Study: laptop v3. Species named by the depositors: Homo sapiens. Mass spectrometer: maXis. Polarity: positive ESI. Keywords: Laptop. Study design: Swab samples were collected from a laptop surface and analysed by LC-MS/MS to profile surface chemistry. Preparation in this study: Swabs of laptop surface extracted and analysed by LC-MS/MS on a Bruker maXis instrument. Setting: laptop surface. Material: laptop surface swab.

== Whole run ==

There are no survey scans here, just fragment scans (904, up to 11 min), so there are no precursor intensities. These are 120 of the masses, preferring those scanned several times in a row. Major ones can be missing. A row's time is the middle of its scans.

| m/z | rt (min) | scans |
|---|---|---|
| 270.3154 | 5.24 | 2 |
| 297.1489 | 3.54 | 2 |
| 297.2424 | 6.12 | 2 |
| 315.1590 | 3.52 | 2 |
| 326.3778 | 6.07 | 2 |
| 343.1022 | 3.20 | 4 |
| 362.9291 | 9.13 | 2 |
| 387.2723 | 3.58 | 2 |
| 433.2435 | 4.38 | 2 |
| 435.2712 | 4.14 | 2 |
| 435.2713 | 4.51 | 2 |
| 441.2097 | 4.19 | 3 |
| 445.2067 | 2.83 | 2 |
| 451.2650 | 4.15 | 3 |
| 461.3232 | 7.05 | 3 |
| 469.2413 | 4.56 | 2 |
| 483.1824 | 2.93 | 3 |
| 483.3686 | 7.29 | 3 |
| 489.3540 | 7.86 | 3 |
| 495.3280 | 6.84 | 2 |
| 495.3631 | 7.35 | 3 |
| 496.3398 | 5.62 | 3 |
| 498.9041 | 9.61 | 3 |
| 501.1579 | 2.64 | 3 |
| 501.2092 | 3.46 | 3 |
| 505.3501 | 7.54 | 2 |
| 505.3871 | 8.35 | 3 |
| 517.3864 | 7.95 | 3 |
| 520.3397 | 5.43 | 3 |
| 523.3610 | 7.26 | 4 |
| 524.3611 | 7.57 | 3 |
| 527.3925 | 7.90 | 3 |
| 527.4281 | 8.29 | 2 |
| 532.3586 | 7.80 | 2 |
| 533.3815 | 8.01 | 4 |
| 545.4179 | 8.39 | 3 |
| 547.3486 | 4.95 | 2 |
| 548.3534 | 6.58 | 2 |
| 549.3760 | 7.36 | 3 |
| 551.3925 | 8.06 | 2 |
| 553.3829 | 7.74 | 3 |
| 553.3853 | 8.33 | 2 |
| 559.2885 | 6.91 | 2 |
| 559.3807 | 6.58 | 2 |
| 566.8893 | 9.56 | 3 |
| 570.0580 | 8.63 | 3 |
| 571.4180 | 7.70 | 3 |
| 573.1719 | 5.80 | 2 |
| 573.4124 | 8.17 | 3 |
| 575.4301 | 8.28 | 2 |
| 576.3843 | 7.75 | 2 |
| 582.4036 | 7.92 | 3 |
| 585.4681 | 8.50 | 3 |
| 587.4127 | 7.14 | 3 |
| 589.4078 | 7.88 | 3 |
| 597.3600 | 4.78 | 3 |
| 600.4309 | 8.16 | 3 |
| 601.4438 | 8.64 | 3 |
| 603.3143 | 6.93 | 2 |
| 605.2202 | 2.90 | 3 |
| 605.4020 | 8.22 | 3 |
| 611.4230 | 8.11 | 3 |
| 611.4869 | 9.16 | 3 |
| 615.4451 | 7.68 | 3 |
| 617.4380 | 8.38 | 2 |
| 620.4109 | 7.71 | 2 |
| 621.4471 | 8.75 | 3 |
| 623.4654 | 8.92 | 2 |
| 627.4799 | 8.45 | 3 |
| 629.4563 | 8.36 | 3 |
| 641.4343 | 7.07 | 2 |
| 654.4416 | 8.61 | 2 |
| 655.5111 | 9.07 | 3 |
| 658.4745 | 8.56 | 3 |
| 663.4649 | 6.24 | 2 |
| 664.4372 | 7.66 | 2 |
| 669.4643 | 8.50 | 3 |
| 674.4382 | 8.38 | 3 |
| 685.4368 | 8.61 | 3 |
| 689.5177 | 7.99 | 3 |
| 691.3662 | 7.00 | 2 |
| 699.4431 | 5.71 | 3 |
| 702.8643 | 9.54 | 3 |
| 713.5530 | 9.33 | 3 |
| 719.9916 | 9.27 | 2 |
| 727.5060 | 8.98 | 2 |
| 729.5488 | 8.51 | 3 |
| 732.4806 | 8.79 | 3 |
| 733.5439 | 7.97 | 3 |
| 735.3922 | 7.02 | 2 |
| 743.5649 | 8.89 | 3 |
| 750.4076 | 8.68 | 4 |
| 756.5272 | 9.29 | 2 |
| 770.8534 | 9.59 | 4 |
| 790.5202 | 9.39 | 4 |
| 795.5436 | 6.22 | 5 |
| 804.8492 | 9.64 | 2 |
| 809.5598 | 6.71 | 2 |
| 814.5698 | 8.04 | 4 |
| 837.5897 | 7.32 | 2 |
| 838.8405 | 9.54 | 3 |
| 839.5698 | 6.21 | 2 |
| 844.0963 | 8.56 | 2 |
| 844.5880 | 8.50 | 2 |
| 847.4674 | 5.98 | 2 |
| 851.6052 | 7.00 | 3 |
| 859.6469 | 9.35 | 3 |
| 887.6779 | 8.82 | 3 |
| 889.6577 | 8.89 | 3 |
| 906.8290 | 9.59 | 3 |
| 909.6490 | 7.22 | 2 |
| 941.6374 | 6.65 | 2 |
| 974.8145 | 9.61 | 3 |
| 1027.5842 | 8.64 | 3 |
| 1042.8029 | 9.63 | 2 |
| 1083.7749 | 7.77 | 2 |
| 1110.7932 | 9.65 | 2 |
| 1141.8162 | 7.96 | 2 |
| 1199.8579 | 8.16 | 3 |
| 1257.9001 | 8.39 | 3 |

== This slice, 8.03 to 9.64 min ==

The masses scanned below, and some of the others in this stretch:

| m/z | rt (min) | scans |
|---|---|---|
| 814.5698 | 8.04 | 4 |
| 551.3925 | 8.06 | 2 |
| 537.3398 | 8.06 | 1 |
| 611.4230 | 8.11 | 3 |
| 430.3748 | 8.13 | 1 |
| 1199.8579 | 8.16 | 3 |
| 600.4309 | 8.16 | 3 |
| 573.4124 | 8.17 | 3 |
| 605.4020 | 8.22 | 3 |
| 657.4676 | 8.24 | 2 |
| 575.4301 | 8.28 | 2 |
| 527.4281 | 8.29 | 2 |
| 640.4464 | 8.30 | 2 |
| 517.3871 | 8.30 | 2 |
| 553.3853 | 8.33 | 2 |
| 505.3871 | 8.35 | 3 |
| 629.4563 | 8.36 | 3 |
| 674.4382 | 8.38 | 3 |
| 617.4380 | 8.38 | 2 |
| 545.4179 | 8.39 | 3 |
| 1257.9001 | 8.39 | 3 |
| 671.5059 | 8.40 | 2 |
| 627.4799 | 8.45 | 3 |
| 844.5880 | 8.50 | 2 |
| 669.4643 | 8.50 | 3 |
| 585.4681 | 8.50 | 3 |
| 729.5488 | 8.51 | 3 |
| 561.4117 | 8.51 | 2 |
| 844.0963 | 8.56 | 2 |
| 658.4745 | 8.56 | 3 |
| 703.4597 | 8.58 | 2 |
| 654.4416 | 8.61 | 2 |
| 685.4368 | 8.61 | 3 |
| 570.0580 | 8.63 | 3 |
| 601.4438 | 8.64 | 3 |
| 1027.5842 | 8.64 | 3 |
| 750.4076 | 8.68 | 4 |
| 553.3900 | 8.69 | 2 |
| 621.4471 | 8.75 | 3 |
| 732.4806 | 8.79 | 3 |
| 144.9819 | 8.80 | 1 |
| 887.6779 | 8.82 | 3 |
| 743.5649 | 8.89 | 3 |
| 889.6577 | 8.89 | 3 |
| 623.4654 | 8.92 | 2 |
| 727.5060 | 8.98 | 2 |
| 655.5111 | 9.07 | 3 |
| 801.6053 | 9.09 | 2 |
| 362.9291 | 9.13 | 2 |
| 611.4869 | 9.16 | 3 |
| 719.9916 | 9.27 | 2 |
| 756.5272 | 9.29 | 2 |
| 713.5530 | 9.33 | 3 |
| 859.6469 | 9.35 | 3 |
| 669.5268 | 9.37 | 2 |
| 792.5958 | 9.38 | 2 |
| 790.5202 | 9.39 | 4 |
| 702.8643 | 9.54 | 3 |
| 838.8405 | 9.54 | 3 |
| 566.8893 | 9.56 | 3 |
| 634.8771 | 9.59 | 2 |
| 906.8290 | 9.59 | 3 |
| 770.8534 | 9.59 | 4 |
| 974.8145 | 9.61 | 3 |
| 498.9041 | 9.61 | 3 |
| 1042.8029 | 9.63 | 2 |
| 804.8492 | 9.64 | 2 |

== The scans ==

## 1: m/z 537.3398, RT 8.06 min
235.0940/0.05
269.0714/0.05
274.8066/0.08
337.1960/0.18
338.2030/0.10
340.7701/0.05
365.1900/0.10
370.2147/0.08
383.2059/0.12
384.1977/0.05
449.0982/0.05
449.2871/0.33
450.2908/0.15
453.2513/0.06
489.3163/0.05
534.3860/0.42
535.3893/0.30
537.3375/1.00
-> Composition C28H50NaO8+; not identified further.

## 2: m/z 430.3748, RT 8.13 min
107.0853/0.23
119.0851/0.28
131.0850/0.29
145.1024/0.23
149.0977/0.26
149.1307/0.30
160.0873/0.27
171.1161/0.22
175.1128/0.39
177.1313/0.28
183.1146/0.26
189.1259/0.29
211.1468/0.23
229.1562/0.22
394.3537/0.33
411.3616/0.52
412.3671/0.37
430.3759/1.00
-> Best ion formula, uncertain: C29H49O2+. What was isolated is the M+1 isotope of that ion.

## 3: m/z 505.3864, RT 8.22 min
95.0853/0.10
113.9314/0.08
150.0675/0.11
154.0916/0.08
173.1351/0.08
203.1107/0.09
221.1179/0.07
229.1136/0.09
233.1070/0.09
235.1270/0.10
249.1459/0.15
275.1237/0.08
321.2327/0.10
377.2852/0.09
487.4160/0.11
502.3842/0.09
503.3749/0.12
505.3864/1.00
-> Best ion formula, uncertain: C31H53O5+. This scan alone may not settle the call.

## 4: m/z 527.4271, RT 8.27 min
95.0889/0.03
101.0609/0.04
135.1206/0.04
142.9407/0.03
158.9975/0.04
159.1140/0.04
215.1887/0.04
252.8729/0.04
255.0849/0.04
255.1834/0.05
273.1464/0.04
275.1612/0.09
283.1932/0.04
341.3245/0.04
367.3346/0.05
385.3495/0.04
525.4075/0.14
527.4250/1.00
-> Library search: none. Formula: undetermined.

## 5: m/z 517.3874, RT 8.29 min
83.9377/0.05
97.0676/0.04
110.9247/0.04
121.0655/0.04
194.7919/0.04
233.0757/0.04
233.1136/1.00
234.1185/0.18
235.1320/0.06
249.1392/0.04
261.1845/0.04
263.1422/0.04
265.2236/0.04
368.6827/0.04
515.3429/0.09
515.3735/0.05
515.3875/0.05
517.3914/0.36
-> C30H54NaO5+; most likely C30H54O5 as [M+Na]+. No structure assigned. This scan alone may not settle the call. (p = 0.82).
Peak assignments: 517.3914: C30H54NaO5+ precursor | 261.1845: C17H25O2+ | 235.1320: C14H19O3+ | 233.1136: C12H18NaO3+

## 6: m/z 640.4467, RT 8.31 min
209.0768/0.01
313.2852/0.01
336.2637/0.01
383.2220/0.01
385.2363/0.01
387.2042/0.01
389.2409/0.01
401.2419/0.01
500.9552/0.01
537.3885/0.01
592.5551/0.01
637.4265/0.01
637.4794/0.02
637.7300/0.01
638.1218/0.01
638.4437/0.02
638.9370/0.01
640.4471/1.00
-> Best ion formula, uncertain: C37H64NNaO4P+. This scan alone may not settle the call.

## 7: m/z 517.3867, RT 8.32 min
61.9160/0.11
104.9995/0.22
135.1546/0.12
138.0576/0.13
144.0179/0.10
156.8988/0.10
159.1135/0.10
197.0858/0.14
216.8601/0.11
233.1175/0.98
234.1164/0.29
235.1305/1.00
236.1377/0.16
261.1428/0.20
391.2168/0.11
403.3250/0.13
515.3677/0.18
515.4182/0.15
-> C30H54NaO5+; most likely C30H54O5 as [M+Na]+. No structure assigned. This scan alone may not settle the call. (p = 0.82).
Peak assignments: 235.1305: C12H20NaO3+ | 233.1175: C14H17O3+

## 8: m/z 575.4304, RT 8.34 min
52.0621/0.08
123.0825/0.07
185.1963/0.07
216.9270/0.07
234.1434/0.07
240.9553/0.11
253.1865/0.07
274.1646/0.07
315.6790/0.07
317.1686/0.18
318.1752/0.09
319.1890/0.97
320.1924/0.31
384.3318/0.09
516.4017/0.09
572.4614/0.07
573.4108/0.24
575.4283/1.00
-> Best ion formula, uncertain: C35H59O6+. This scan alone may not settle the call. (p = 0.82).
Peak assignments: 575.4283: C35H59O6+ precursor | 319.1890: C19H27O4+

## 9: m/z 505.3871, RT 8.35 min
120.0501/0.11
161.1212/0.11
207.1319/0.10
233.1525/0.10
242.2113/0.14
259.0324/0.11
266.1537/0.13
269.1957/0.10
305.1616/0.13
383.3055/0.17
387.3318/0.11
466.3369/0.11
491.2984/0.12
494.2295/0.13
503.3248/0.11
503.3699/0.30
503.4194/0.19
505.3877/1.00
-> Best ion formula, uncertain: C31H53O5+. This scan alone may not settle the call.

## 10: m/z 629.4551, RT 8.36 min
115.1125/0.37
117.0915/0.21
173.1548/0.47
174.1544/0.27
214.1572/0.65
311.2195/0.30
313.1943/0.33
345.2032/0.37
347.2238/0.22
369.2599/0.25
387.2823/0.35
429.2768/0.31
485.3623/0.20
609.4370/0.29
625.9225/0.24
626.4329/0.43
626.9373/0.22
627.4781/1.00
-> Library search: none. Formula: undetermined. Fragments with one fitting formula: 117.0915 C6H13O2+, 115.1125 C7H15O+.

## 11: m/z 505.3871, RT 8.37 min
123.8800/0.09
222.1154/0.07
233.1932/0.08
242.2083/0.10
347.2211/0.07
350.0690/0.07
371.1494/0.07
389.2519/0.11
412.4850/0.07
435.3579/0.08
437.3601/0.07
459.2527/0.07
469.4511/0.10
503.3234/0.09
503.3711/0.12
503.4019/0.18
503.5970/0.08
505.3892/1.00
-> Best ion formula, uncertain: C31H53O5+. This scan alone may not settle the call.

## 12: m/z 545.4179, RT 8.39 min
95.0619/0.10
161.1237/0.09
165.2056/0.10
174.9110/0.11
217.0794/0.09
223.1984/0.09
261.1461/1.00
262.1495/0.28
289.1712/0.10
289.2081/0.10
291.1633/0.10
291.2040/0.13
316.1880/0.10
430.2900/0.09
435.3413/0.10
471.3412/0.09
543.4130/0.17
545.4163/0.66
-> Best ion formula, uncertain: C32H58NaO5+. This scan alone may not settle the call. (p = 0.78).
Peak assignments: 545.4163: C32H58NaO5+ precursor | 471.3412: C28H48NaO4+ (loss of C4H10O) | 261.1461: C14H22NaO3+

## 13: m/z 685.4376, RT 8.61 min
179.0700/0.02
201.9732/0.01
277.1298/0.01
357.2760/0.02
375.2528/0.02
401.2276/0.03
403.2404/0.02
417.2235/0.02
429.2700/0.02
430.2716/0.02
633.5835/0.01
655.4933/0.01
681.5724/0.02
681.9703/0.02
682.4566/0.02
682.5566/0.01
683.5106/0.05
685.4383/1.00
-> Best ion formula, uncertain: C42H63NaO4P+. This ion alone may not settle the call.

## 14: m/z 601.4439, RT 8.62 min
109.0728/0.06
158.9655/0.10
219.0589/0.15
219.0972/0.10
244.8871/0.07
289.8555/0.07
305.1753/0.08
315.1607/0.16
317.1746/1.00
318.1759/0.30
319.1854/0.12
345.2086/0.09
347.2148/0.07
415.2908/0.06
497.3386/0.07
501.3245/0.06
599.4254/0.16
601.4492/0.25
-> Best ion formula, uncertain: C37H61O6+. This scan alone may not settle the call. (p = 0.82).
Peak assignments: 601.4492: C37H61O6+ precursor | 317.1746: C19H25O4+ | 315.1607: C19H23O4+ | 305.1753: C18H25O4+

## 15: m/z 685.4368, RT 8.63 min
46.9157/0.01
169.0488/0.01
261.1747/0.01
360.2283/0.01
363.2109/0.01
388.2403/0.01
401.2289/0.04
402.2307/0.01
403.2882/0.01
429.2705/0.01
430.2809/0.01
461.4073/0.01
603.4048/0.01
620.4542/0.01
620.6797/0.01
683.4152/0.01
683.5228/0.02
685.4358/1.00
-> Best ion formula, uncertain: C42H63NaO4P+. This ion alone may not settle the call.

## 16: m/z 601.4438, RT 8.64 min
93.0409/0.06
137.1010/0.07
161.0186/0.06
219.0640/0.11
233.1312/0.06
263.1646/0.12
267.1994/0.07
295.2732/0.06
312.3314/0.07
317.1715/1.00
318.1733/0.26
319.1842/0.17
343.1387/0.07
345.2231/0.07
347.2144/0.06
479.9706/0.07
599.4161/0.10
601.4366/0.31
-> Best ion formula, uncertain: C37H61O6+. This scan alone may not settle the call. Much of the strong signal is not assigned to this ion.

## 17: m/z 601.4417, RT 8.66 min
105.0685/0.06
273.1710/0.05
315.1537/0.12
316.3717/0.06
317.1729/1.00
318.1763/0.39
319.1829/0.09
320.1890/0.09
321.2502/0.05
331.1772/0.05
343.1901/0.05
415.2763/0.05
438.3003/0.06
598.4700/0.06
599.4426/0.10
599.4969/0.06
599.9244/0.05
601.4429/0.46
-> Best ion formula, uncertain: C37H61O6+. This scan alone may not settle the call. (p = 0.80).
Peak assignments: 601.4429: C37H61O6+ precursor | 343.1901: C21H27O4+ | 317.1729: C19H25O4+ | 273.1710: C14H25O5+

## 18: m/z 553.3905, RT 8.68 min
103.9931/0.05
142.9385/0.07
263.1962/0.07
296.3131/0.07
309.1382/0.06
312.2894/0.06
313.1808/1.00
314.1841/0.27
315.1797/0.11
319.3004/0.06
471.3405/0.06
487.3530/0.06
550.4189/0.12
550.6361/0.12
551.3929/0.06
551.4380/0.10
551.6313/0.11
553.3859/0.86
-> Best ion formula, uncertain: C30H58NaO5S+. This scan alone may not settle the call. (p = 0.67).
Peak assignments: 553.3859: C30H58NaO5S+ precursor | 319.3004: C22H39O+ | 313.1808: C15H30NaO3S+
Candidates for C30H58O5S [M+Na]+, with the chance of each: Didodecyl 3,3'-sulphinylbispropionate, CCCCCCCCCCCCOC(=O)CC[S+]([O-])CCC(=O)OCCCCCCCCCCCC: 0.24 | something else: 0.76

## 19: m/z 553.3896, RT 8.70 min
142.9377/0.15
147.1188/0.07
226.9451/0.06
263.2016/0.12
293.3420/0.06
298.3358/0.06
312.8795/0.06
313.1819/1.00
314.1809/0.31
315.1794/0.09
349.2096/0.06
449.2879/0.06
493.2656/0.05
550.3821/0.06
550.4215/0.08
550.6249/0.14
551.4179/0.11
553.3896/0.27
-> Best ion formula, uncertain: C33H54NaO5+. This scan alone may not settle the call.

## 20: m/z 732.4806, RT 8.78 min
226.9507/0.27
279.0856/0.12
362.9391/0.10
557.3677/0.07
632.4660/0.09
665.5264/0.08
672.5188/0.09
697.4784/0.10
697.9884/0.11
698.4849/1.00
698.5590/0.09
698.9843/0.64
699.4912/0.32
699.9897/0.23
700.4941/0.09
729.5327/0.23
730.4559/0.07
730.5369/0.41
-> Best ion formula, uncertain: C38H71NO10P+.

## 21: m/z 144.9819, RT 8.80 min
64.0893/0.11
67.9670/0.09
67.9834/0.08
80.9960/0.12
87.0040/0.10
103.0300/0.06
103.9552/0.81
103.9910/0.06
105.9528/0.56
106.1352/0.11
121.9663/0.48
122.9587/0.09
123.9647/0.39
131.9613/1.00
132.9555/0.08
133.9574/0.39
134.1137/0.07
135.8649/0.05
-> Reads as inorganic or metal-containing ion. (p = 0.80)

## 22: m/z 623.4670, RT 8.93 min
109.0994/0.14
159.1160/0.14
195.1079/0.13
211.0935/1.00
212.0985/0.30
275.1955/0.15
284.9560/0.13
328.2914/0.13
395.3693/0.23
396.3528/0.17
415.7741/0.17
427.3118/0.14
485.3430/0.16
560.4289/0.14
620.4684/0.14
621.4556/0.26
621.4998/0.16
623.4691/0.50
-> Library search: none. Formula: undetermined. Fragments with one fitting formula: 159.1160 C12H15+.

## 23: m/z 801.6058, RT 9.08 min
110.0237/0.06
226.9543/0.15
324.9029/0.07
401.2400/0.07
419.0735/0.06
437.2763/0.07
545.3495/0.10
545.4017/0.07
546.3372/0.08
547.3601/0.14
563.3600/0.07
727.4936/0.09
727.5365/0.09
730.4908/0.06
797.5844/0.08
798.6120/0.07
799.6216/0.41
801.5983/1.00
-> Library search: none. Formula: undetermined. Fragments with one fitting formula: 110.0237 C5H4NO2+.

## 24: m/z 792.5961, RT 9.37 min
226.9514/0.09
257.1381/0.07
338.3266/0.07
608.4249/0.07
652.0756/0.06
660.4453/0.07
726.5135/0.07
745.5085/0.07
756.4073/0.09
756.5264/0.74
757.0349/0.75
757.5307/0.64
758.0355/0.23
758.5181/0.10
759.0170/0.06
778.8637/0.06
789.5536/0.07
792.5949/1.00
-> Best ion formula, uncertain: C44H83NNaO9+. This ion alone may not settle the call. Much of the strong signal is not assigned to this ion.

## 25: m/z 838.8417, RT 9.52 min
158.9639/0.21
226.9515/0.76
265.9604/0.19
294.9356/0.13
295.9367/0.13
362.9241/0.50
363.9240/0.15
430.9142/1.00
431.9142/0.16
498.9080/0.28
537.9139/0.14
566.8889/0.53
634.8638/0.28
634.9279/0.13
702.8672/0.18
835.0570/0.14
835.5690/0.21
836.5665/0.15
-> Reads as salt cluster ion. This scan alone may not settle the call. (p = 0.88)

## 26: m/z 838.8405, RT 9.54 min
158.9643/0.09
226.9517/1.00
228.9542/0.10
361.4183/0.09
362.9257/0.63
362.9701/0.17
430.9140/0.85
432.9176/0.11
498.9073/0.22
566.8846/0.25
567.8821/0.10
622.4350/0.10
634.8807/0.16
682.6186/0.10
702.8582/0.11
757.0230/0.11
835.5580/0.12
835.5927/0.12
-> Reads as salt cluster ion. This scan alone may not settle the call. (p = 0.91)

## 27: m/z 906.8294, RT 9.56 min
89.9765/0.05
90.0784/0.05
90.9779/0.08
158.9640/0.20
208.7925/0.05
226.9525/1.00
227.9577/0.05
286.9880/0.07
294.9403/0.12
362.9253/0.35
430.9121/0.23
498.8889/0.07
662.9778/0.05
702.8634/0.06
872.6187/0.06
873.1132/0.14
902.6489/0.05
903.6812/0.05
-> Reads as salt cluster ion. This scan alone may not settle the call. (p = 0.88)

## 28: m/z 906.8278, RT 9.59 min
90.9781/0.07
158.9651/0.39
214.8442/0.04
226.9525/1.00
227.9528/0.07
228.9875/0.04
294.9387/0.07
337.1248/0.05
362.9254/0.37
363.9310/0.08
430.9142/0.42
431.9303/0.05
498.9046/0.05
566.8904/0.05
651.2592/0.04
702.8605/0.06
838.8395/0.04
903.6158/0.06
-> Reads as salt cluster ion. (p = 0.90)

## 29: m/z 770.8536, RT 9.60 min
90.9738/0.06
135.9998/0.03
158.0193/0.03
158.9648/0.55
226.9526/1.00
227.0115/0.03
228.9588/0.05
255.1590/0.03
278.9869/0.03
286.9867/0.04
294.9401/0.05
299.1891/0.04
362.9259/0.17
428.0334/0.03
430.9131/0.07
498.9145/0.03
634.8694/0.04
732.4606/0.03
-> Reads as salt cluster ion. (p = 0.90)

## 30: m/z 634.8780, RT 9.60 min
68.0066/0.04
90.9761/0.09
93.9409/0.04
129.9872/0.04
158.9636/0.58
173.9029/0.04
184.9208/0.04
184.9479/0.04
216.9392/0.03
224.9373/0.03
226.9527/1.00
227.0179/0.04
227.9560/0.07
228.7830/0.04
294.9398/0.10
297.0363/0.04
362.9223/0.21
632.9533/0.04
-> Reads as salt cluster ion. (p = 0.80)

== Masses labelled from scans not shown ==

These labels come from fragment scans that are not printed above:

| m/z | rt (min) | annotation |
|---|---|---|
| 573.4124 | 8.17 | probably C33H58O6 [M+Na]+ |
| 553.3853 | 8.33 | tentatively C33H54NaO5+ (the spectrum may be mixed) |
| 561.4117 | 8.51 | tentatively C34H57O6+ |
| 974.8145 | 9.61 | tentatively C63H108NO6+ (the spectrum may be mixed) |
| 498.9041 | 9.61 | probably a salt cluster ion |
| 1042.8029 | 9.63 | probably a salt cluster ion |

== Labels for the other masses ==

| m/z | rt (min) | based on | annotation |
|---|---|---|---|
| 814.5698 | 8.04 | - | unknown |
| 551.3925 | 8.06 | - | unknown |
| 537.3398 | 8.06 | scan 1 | probably C28H50NaO8+ |
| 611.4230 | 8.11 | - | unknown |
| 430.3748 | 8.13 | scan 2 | perhaps an isotope peak of C29H49O2+ |
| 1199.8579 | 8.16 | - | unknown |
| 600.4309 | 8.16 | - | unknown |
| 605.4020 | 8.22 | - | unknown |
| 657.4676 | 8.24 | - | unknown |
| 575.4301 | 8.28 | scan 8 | tentatively C35H59O6+ |
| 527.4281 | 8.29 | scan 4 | unknown |
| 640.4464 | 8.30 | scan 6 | tentatively C37H64NNaO4P+ |
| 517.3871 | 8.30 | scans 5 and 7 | probably C30H54O5 [M+Na]+ |
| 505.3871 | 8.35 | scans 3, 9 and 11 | tentatively C31H53O5+ |
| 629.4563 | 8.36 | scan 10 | unknown |
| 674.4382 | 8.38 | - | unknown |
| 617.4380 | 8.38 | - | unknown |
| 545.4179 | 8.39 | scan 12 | tentatively C32H58NaO5+ |
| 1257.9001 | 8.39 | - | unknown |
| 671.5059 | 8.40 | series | probably an ethoxylated polymer, in a series with steps of C2H4O |
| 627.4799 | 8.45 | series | probably an ethoxylated polymer, in a series with steps of C2H4O |
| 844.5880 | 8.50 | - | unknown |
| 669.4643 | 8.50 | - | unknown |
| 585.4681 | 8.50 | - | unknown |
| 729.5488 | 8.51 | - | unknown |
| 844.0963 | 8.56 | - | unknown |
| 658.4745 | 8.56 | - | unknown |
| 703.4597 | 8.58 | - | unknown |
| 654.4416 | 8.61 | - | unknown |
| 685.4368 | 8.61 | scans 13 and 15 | tentatively C42H63NaO4P+ |
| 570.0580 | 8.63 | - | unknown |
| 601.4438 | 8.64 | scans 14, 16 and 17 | tentatively C37H61O6+ |
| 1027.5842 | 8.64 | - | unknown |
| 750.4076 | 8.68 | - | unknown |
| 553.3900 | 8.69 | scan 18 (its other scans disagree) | tentatively C30H58NaO5S+ |
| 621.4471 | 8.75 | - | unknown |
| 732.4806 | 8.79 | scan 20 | tentatively C38H71NO10P+ |
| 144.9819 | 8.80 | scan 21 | probably an inorganic or metal-containing ion |
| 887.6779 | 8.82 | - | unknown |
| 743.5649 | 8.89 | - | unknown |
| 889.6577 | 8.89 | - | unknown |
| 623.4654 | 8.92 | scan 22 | unknown |
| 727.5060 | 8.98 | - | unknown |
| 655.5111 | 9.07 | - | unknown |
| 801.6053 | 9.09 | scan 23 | unknown |
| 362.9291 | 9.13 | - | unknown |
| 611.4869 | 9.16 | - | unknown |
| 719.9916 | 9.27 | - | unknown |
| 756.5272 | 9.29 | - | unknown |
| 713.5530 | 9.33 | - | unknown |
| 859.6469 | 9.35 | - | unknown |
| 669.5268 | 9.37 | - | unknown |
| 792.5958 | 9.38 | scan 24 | tentatively C44H83NNaO9+ (the spectrum may be mixed) |
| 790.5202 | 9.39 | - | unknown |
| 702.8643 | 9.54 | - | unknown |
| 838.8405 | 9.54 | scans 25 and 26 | probably a salt cluster ion |
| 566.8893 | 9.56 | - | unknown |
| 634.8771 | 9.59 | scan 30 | probably a salt cluster ion |
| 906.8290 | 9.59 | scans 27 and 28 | probably a salt cluster ion |
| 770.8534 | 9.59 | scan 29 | probably a salt cluster ion |
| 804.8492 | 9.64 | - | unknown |